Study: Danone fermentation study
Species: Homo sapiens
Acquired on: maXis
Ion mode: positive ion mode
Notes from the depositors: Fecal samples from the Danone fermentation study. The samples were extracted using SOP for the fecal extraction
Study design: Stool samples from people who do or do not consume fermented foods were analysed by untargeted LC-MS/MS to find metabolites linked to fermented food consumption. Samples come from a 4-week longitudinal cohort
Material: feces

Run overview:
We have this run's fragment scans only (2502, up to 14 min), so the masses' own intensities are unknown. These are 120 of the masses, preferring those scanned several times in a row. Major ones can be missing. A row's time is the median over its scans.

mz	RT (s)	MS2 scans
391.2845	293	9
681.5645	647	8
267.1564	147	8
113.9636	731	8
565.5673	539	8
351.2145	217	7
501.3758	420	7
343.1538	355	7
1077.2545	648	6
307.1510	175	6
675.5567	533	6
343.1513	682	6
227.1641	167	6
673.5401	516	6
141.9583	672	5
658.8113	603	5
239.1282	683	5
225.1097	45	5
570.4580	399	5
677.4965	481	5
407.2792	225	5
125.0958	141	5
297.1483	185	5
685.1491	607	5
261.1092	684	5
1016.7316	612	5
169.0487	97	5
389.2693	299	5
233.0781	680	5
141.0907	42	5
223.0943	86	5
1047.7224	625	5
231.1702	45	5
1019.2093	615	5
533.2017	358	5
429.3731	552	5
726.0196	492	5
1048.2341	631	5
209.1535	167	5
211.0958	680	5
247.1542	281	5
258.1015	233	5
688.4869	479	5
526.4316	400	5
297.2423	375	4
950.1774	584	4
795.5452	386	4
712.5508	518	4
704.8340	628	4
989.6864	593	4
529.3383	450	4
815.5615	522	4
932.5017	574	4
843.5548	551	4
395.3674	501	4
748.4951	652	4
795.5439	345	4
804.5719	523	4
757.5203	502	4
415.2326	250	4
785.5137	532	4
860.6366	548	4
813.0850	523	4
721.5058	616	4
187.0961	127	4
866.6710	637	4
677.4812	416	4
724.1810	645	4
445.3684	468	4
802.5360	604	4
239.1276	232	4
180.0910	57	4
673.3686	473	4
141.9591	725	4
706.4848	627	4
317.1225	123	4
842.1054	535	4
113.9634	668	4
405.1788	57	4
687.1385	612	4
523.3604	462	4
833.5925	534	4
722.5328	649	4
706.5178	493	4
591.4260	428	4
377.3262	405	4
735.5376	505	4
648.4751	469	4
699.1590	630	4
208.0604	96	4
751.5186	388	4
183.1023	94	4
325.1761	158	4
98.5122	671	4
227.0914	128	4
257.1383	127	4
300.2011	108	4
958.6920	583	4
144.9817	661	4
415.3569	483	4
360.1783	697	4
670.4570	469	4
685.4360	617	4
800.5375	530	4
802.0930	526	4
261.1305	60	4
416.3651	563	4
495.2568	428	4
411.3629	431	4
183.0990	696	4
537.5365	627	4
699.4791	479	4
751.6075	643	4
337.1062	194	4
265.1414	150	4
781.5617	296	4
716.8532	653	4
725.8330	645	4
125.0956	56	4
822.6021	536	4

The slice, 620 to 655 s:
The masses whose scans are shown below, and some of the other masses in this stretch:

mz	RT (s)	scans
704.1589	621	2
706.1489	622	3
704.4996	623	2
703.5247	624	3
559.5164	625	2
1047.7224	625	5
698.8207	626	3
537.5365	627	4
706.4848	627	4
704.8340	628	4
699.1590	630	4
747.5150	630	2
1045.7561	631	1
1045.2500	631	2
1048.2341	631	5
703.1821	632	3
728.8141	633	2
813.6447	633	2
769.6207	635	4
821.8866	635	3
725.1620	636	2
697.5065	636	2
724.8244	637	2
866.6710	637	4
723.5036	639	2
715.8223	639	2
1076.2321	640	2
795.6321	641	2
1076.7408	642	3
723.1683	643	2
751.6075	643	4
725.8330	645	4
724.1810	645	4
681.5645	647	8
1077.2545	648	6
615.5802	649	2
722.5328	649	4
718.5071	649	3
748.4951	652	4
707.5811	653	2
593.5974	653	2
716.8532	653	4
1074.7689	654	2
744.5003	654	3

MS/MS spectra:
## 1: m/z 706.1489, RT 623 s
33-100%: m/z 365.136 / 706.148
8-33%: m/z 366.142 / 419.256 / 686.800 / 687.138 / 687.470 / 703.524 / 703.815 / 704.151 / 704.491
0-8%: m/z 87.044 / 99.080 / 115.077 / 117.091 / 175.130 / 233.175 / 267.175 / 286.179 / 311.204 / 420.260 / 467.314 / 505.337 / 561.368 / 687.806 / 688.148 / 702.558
By mass alone: 99.080 C6H11O+, 87.044 C4H7O2+. Formula: undetermined. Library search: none.

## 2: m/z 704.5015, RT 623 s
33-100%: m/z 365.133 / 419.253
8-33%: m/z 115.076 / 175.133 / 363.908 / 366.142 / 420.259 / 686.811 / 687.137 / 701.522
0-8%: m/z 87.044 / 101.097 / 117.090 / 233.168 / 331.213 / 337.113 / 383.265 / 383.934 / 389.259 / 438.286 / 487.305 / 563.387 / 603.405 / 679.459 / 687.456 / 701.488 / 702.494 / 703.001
By mass alone: 117.090 C6H13O2+, 87.044 C4H7O2+. Formula: undetermined. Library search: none.

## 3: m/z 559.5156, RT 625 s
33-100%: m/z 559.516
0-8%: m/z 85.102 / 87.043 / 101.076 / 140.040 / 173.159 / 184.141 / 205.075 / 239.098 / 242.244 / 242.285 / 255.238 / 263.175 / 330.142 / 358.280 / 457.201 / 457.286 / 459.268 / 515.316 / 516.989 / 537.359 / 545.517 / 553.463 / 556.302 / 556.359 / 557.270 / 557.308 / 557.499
Ion formula probably C34H68N2NaO2+. This ion alone may not settle the call.

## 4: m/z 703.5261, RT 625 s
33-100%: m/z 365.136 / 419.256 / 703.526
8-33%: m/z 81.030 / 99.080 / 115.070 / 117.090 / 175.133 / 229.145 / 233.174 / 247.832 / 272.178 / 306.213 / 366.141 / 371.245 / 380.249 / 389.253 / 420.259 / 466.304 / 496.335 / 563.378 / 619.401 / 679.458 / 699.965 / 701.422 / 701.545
Ion formula probably C44H72NaO5+. This ion alone may not settle the call.
Assigned peaks: m/z 81.030 C3H6NaO+; m/z 99.080 C6H11O+; m/z 175.133 C9H19O3+; m/z 233.174 C12H25O4+; m/z 365.136 C20H22NaO5+; m/z 380.249 C29H32+•; m/z 419.256 C26H36NaO3+; m/z 466.304 C28H43NaO4+•; m/z 703.526 precursor

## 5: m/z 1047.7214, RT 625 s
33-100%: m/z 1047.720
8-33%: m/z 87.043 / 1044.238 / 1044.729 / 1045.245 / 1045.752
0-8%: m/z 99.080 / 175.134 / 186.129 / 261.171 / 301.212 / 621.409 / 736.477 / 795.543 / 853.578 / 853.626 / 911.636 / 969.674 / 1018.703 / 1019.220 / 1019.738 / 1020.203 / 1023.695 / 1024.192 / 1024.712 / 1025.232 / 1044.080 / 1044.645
Precursor loses C6H6 to 969.674. By mass alone: 99.080 C6H11O+. Formula: undetermined. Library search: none.

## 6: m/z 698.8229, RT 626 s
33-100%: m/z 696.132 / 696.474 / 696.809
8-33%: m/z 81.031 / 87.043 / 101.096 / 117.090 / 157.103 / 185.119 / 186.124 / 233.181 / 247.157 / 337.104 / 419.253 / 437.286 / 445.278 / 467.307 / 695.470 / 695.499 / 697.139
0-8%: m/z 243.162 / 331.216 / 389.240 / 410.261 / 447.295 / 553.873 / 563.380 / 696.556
By mass alone: 101.096 C6H13O+. Formula: undetermined. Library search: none.

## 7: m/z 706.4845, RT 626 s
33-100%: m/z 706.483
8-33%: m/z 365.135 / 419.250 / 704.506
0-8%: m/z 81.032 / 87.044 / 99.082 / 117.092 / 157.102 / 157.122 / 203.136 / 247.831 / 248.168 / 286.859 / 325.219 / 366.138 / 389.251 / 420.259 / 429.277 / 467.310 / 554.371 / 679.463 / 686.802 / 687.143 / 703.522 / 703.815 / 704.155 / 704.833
By mass alone: 157.122 C9H17O2+, 87.044 C4H7O2+. Formula: undetermined. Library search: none.

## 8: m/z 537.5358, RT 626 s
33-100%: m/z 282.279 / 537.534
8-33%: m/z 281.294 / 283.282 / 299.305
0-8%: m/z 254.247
[M+H]+ of C34H68N2O2; a weak lead is N-[2-(hexadecanoylamino)ethyl]hexadecanamide, CCCCCCCCCCCCCCCC(=O)NCCNC(=O)CCCCCCCCCCCCCCC or something close to it. Likely class: Fatty Acyls.
Assigned peaks: m/z 281.294 C18H37N2+; m/z 282.279 C18H36NO+; m/z 299.305 C18H39N2O+; m/z 537.534 precursor

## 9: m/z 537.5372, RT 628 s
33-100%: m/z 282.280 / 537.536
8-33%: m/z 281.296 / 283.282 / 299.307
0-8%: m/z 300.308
Ion formula C34H69N2O2+; adduct and structure open.

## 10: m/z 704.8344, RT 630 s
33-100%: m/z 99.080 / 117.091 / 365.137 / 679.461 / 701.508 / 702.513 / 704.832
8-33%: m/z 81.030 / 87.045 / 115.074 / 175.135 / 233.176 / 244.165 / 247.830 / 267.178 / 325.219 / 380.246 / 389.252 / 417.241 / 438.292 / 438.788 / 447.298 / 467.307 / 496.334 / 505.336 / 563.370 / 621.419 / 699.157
By mass alone: 117.091 C6H13O2+, 99.080 C6H11O+. Formula: undetermined. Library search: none.

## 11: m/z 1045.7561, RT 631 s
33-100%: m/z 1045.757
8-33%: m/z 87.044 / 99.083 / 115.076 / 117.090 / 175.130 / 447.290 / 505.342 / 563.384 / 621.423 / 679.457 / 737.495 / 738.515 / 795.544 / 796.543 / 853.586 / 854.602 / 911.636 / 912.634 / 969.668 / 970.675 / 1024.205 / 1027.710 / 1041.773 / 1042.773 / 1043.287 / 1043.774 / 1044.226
By mass alone: 115.076 C6H11O2+, 87.044 C4H7O2+. Formula: undetermined. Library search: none.

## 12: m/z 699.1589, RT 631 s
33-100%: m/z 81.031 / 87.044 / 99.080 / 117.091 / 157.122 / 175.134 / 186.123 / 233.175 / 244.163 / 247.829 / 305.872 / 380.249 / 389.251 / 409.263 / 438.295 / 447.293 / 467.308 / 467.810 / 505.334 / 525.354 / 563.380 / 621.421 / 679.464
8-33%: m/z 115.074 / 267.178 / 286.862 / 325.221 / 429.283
By mass alone: 157.122 C9H17O2+, 117.091 C6H13O2+, 99.080 C6H11O+, 87.044 C4H7O2+. Formula: undetermined. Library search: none.

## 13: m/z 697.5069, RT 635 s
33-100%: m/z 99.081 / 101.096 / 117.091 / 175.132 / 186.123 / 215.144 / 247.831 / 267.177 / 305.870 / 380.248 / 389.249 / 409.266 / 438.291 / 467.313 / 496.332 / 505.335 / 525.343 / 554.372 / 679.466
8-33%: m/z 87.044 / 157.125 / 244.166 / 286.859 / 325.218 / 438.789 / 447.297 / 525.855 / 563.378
By mass alone: 117.091 C6H13O2+, 101.096 C6H13O+, 99.081 C6H11O+, 87.044 C4H7O2+. Formula: undetermined. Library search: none.

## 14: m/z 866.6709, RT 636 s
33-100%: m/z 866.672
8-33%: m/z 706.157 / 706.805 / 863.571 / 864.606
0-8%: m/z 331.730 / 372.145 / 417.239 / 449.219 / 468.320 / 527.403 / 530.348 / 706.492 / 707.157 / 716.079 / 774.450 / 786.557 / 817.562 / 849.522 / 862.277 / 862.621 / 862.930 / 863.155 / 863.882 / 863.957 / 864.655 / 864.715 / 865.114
Ion formula probably C48H93NNaO10+. This ion alone may not settle the call.

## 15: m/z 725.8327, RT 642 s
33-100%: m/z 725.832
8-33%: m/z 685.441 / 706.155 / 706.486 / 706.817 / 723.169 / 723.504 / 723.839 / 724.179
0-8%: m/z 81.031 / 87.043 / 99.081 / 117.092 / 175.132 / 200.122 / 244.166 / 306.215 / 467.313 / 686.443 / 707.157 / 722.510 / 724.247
By mass alone: 99.081 C6H11O+, 87.043 C4H7O2+. Formula: undetermined. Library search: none.

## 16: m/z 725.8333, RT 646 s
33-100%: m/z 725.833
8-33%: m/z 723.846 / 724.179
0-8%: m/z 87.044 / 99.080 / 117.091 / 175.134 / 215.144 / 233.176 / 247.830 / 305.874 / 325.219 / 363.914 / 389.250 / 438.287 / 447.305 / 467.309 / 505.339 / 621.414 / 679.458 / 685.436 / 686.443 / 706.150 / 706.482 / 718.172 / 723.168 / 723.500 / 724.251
By mass alone: 117.091 C6H13O2+, 99.080 C6H11O+, 87.044 C4H7O2+. Formula: undetermined. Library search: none.

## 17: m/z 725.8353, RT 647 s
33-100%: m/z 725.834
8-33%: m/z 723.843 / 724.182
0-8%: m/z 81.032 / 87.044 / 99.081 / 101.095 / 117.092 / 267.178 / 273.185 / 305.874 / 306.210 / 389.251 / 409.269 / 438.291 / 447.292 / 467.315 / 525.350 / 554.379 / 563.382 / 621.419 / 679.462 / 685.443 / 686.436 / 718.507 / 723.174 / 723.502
By mass alone: 99.081 C6H11O+, 87.044 C4H7O2+. Formula: undetermined. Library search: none.

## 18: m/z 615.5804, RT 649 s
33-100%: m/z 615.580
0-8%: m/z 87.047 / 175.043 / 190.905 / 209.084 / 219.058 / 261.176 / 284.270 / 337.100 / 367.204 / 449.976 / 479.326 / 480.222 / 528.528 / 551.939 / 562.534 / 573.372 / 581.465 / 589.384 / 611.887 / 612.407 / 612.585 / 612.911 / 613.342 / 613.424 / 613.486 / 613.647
Ion formula probably C38H76N2NaO2+. This ion alone may not settle the call.

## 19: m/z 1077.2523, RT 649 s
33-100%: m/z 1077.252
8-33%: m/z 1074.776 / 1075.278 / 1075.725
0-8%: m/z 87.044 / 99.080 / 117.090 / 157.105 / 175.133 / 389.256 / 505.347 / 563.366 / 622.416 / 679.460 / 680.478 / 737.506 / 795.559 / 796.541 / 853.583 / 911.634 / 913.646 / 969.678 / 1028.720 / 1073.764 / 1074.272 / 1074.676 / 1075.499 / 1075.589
By mass alone: 99.080 C6H11O+, 87.044 C4H7O2+. Formula: undetermined. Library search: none.

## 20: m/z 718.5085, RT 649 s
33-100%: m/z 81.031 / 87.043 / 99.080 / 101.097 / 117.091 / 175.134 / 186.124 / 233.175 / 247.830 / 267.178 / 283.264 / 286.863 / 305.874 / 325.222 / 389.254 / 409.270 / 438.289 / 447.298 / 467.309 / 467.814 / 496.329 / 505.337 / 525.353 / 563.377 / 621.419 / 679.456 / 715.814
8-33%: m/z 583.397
By mass alone: 117.091 C6H13O2+, 87.043 C4H7O2+. Formula: undetermined. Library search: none.

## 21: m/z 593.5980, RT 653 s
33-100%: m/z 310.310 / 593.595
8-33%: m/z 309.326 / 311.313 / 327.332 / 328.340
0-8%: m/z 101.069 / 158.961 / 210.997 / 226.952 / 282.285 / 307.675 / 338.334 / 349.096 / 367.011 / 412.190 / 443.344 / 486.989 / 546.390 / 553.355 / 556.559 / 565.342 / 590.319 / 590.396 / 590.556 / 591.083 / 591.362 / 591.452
[M+H]+ of C38H76N2O2; a weak lead is CCCCCCCCCCCCCCCCCC(=O)NCCNC(=O)CCCCCCCCCCCCCCCCC or something close to it. This scan alone may not settle the call.
Assigned peaks: m/z 309.326 C20H41N2+; m/z 310.310 C20H40NO+; m/z 593.595 precursor

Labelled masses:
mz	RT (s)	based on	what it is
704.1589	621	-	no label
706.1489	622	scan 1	no label
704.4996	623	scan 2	no label
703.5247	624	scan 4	tentatively C44H72NaO5+
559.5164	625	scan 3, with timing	probably [M+Na]+ of the molecule that gives 537.5365 (tentatively N-[2-(hexadecanoylamino)ethyl]hexadecanamide or an isomer), usually a lab contaminant
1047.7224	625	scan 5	no label
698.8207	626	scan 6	no label
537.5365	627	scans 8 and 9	tentatively N-[2-(hexadecanoylamino)ethyl]hexadecanamide or an isomer, C34H68N2O2 [M+H]+, usually a lab contaminant
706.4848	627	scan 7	no label
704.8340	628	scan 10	no label
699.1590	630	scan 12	no label
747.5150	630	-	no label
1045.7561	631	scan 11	no label
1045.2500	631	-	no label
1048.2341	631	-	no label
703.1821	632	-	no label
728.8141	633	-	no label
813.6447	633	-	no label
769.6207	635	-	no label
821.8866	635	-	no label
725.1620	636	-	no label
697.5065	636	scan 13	no label
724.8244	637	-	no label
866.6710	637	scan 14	tentatively C48H93NNaO10+
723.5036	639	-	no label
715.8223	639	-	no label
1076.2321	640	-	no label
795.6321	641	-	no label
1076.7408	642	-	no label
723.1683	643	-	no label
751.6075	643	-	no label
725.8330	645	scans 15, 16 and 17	no label
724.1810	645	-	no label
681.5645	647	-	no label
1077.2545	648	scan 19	no label
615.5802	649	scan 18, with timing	probably [M+Na]+ of the molecule that gives 593.5974 (C38H76N2O2), usually a lab contaminant
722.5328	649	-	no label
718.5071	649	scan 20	no label
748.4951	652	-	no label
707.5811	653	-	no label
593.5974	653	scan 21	tentatively CCCCCCCCCCCCCCCCCC(=O)NCCNC(=O)CCCCCCCCCCCCCCCCC or an isomer, C38H76N2O2 [M+H]+, usually a lab contaminant
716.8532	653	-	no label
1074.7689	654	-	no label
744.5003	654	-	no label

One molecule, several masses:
- At 627 s, 2 masses probably come from one molecule, tentatively N-[2-(hexadecanoylamino)ethyl]hexadecanamide or an isomer (C34H68N2O2), usually a lab contaminant: 537.5365 [M+H]+ and 559.5164 [M+Na]+.
- At 653 s, 2 masses probably come from one molecule, tentatively CCCCCCCCCCCCCCCCCC(=O)NCCNC(=O)CCCCCCCCCCCCCCCCC or an isomer (C38H76N2O2), usually a lab contaminant: 593.5974 [M+H]+ and 615.5802 [M+Na]+.